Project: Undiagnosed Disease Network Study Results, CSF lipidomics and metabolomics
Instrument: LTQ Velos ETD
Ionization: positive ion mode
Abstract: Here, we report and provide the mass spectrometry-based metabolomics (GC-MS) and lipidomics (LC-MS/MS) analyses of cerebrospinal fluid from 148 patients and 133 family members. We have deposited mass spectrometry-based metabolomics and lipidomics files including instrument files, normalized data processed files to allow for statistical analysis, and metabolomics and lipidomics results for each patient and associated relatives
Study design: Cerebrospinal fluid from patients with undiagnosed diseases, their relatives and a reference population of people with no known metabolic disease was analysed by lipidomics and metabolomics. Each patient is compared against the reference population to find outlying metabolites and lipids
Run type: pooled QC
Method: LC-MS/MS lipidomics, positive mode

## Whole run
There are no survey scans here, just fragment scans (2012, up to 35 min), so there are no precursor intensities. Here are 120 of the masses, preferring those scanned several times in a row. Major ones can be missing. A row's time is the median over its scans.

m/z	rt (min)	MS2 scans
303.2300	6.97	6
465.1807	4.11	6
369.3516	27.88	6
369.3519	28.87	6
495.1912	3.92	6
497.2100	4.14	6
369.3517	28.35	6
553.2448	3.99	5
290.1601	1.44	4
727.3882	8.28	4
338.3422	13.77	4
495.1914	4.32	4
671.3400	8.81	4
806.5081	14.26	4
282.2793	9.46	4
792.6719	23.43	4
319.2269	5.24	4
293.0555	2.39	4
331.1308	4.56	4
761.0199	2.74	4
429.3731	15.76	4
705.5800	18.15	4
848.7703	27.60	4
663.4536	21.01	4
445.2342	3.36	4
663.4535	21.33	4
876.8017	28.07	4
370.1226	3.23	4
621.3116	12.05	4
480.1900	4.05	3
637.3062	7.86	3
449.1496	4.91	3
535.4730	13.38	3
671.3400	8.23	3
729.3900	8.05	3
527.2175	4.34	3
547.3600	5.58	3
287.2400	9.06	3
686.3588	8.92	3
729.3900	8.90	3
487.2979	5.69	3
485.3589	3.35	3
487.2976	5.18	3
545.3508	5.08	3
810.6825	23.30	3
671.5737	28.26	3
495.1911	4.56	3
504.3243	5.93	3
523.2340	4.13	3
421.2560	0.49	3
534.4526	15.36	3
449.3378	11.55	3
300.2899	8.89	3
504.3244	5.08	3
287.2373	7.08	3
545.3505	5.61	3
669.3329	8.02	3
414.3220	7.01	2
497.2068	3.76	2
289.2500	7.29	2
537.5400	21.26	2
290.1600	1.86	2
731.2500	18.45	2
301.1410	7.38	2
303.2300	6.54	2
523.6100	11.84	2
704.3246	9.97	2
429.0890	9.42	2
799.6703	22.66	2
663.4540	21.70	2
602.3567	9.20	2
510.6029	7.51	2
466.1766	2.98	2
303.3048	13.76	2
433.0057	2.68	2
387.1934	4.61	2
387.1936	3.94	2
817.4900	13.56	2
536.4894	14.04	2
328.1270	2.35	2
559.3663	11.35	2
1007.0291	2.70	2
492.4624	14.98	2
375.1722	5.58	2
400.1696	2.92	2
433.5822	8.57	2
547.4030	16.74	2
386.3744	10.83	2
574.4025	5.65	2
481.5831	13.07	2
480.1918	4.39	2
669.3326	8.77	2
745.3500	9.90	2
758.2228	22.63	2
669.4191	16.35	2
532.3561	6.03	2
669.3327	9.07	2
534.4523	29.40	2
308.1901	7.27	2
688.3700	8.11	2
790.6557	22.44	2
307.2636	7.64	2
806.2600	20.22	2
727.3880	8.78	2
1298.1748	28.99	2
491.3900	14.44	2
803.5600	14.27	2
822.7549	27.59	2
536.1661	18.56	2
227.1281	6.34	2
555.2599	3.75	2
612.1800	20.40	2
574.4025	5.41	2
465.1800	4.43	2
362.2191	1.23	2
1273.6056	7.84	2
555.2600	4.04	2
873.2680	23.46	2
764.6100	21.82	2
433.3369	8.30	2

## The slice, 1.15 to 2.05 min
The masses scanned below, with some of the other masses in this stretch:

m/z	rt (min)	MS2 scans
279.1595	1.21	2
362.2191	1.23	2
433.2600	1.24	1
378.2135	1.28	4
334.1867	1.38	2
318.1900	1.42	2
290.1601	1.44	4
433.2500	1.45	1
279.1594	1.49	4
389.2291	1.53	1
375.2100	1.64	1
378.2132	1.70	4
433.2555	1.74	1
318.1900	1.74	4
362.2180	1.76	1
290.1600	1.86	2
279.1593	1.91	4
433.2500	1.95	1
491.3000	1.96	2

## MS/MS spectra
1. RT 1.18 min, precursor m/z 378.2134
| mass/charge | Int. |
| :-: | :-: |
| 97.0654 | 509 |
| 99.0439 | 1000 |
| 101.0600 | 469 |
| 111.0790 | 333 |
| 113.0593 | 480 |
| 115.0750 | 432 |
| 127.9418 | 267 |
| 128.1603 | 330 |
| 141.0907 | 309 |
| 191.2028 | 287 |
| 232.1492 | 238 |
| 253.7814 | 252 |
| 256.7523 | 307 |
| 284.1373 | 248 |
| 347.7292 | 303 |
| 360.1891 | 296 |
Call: Tentative composition C17H32NO8+. This scan alone may not settle the call. Confidence 0.56.
Peak assignments:
- 141.0907 = C8H13O2+
- 115.0750 = C6H11O2+
- 113.0593 = C6H9O2+
- 101.0600 = C5H9O2+
- 99.0439 = C5H7O2+
- 97.0654 = C6H9O+

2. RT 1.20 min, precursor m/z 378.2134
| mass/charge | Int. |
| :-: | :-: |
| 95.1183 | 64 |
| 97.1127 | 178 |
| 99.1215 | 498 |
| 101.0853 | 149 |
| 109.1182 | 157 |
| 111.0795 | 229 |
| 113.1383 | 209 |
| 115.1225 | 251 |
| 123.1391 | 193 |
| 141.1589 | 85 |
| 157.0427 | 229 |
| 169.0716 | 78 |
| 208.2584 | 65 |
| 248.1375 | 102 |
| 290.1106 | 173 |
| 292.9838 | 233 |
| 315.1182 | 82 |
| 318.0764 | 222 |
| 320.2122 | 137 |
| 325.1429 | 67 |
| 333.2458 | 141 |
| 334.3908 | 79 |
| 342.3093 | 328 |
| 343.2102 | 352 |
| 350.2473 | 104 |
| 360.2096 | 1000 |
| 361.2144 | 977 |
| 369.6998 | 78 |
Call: Tentative composition C17H32NO8+. This scan alone may not settle the call. Some main peaks are unassigned, so the spectrum may be mixed.

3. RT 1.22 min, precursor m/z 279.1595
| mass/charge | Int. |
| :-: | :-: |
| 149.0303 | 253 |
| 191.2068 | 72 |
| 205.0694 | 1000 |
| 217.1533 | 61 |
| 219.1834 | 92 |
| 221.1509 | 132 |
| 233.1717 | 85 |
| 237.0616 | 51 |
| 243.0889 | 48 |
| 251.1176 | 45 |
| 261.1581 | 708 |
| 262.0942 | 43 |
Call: Ion formula C16H23O4+; adduct and structure open. This scan alone may not settle the call. Some main peaks are unassigned, so the spectrum may be mixed.

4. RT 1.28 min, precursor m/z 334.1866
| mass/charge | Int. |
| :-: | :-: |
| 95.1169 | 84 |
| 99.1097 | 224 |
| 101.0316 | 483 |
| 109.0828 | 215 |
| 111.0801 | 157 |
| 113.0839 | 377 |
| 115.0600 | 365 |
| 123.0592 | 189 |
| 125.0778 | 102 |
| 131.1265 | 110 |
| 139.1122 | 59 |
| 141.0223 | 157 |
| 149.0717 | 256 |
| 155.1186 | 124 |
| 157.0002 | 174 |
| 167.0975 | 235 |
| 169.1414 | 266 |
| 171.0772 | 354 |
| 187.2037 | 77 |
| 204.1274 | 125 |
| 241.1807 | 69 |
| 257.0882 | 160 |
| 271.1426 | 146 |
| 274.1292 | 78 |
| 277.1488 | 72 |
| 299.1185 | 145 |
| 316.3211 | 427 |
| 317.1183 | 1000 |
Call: Fragments with one fitting formula: 171.0772 C7H11N2O3+, 155.1186 C8H15N2O+, 139.1122 C9H15O+.

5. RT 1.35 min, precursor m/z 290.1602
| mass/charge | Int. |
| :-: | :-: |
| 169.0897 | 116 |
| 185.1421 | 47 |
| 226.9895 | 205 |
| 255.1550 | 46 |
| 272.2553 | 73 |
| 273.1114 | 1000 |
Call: Ion formula C13H24NO6+; adduct and structure open. This scan alone may not settle the call. Some main peaks are unassigned, so the spectrum may be mixed.

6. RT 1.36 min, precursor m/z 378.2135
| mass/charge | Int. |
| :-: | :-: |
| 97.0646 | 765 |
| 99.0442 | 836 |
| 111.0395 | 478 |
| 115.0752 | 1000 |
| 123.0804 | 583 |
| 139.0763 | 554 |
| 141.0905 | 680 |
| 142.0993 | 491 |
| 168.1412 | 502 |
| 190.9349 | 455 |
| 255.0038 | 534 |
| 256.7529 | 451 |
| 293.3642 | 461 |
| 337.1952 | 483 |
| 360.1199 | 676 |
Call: Tentative composition C17H32NO8+. This scan alone may not settle the call. Confidence 0.63.
Peak assignments:
- 141.0905 = C8H13O2+
- 139.0763 = C8H11O2+
- 123.0804 = C8H11O+
- 115.0752 = C6H11O2+
- 99.0442 = C5H7O2+
- 97.0646 = C6H9O+

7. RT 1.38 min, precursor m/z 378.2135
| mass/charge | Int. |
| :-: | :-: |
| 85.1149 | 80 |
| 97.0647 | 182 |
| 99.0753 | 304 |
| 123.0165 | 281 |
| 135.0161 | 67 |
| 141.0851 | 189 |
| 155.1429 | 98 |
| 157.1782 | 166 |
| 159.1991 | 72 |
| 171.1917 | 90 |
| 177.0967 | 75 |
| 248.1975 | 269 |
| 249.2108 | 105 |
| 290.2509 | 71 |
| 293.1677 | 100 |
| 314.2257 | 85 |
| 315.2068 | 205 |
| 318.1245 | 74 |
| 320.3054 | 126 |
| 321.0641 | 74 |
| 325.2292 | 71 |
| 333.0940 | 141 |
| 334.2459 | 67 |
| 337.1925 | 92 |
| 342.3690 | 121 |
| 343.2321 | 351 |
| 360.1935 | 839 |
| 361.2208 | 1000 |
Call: Tentative composition C17H32NO8+. This scan alone may not settle the call. Some main peaks are unassigned, so the spectrum may be mixed.

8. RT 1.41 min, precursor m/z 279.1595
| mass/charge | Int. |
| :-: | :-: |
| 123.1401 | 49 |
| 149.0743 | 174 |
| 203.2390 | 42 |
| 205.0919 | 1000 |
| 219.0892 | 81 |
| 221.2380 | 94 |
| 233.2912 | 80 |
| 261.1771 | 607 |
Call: Tentative composition C16H23O4+. This scan alone may not settle the call. Some main peaks are unassigned, so the spectrum may be mixed.

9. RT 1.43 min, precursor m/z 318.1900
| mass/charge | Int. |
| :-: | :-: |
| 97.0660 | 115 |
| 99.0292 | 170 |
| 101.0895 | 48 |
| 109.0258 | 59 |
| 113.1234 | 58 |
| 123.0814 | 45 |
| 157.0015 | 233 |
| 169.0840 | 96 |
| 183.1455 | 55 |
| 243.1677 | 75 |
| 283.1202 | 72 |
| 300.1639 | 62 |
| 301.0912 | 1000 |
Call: Ion formula C15H28NO6+; adduct and structure open. This scan alone may not settle the call. Some main peaks are unassigned, so the spectrum may be mixed.

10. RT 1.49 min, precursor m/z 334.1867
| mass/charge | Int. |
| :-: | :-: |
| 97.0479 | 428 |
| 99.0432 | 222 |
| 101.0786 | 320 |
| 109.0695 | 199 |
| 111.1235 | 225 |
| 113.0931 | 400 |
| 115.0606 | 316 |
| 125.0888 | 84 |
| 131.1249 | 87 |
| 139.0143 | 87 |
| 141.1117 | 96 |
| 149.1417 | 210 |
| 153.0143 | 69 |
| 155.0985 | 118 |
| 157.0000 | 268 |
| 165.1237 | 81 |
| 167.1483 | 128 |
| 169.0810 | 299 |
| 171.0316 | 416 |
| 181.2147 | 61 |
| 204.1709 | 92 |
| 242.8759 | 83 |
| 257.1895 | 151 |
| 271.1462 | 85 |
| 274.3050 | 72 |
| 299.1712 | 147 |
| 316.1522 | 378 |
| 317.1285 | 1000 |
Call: Fragments with one fitting formula: 165.1237 C6H17N2O3+, 139.0143 C5H3N2O3+.

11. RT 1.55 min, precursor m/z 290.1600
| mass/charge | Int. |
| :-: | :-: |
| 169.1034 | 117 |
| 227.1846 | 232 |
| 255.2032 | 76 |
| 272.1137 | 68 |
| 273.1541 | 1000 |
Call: Ion formula C13H24NO6+; adduct and structure open. This scan alone may not settle the call. Some main peaks are unassigned, so the spectrum may be mixed.

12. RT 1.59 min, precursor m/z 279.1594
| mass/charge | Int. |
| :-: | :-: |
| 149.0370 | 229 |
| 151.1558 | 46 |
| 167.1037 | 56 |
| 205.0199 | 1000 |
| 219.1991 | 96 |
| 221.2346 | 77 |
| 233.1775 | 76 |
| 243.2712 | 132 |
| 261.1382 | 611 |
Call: Ion formula C16H23O4+; adduct and structure open. This scan alone may not settle the call. Some main peaks are unassigned, so the spectrum may be mixed.

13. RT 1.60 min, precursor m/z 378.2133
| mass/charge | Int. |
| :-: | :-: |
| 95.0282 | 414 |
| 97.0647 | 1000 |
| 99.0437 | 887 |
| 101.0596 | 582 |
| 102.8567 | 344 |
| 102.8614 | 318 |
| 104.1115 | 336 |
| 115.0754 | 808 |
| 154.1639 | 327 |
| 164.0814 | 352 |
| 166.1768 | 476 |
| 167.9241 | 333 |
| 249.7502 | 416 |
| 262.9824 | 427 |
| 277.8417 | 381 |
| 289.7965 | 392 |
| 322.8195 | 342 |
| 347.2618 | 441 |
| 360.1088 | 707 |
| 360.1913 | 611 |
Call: Tentative composition C17H32NO8+. This scan alone may not settle the call.

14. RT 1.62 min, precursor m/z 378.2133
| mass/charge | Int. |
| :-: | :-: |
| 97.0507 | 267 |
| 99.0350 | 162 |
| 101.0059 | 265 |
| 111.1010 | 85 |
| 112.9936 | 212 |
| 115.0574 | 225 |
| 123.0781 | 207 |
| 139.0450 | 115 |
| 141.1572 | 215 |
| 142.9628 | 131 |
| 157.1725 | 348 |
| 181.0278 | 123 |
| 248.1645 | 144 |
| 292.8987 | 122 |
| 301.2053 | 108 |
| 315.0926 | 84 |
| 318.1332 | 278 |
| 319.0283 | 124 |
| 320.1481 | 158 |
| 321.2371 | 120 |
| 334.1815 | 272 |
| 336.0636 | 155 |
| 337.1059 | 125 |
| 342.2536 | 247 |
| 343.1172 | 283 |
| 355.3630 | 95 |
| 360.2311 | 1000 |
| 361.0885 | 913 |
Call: Tentative composition C17H32NO8+. This scan alone may not settle the call.

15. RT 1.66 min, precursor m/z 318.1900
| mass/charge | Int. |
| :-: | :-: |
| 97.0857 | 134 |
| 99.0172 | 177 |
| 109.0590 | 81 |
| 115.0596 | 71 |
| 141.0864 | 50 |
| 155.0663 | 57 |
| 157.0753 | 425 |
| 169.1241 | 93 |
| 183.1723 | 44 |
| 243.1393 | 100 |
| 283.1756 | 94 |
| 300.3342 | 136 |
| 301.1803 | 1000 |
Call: Ion formula C15H28NO6+; adduct and structure open. This scan alone may not settle the call. Some main peaks are unassigned, so the spectrum may be mixed.

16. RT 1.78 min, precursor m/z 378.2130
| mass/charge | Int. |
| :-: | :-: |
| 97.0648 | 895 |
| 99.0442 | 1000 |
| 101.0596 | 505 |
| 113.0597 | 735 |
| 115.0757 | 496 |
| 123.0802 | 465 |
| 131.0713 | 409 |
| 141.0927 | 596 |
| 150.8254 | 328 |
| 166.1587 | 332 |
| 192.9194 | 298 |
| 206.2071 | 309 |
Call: Tentative composition C18H28N5O4+. This scan alone may not settle the call. Confidence 0.72.
Peak assignments:
- 166.1587 = C11H20N+
- 131.0713 = C6H11O3+
- 123.0802 = C8H11O+
- 115.0757 = C6H11O2+
- 113.0597 = C6H9O2+
- 101.0596 = C5H9O2+
- 99.0442 = C5H7O2+
- 97.0648 = C6H9O+

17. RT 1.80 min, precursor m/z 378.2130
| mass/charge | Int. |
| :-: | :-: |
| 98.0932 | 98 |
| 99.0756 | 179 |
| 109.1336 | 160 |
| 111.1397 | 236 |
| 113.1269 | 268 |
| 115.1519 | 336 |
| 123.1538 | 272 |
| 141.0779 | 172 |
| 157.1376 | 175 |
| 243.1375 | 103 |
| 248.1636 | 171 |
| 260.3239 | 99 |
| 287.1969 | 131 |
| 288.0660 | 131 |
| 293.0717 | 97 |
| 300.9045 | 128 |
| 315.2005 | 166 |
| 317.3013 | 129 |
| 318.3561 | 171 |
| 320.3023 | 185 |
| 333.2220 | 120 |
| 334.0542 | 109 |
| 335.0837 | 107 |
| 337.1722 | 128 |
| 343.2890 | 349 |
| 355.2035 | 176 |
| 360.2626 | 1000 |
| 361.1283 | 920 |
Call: Tentative composition C18H28N5O4+. This scan alone may not settle the call. Some main peaks are unassigned, so the spectrum may be mixed.

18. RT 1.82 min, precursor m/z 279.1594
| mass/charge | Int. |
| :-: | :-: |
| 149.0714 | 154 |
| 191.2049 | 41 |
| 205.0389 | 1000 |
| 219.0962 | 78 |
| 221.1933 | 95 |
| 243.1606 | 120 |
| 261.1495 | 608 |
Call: Tentative composition C16H23O4+. Some main peaks are unassigned, so the spectrum may be mixed.

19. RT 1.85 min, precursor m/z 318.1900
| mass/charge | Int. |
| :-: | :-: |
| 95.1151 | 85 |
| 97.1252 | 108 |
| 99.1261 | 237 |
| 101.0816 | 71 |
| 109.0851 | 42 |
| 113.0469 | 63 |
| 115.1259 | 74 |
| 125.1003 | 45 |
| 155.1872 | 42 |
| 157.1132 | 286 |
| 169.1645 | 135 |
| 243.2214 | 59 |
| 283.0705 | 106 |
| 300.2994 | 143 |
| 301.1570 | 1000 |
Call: Ion formula C15H28NO6+; adduct and structure open. This scan alone may not settle the call. Some main peaks are unassigned, so the spectrum may be mixed.

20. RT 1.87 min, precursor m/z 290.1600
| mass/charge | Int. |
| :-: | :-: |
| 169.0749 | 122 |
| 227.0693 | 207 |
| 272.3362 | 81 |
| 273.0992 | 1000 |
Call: Ion formula C13H24NO6+; adduct and structure open. This scan alone may not settle the call. Some main peaks are unassigned, so the spectrum may be mixed.

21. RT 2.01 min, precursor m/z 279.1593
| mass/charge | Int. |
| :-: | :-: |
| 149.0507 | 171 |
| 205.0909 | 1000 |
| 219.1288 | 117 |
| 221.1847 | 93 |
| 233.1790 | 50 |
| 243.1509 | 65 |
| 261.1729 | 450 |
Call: Tentative composition C16H23O4+. Some main peaks are unassigned, so the spectrum may be mixed.

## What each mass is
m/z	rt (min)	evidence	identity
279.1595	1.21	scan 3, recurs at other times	probably C16H23O4+ (the spectrum may be mixed) (perhaps background, or a peak's tail)
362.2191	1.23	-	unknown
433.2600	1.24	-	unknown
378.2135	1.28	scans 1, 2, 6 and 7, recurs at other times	tentatively C17H32NO8+ (perhaps background, or a peak's tail)
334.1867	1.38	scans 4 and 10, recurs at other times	unknown (perhaps background, or a peak's tail)
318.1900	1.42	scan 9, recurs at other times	probably C15H28NO6+ (the spectrum may be mixed) (perhaps background, or a peak's tail)
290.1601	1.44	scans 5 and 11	probably C13H24NO6+ (the spectrum may be mixed)
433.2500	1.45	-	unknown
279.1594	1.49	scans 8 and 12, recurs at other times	tentatively C16H23O4+ (the spectrum may be mixed) (perhaps background, or a peak's tail)
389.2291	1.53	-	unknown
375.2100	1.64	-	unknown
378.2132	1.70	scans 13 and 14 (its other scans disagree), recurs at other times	tentatively C17H32NO8+ (perhaps background, or a peak's tail)
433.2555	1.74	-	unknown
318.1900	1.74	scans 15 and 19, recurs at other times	probably C15H28NO6+ (the spectrum may be mixed) (perhaps background, or a peak's tail)
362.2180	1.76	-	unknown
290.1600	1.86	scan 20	probably C13H24NO6+ (the spectrum may be mixed)
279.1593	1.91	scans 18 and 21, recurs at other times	tentatively C16H23O4+ (the spectrum may be mixed) (perhaps background, or a peak's tail)
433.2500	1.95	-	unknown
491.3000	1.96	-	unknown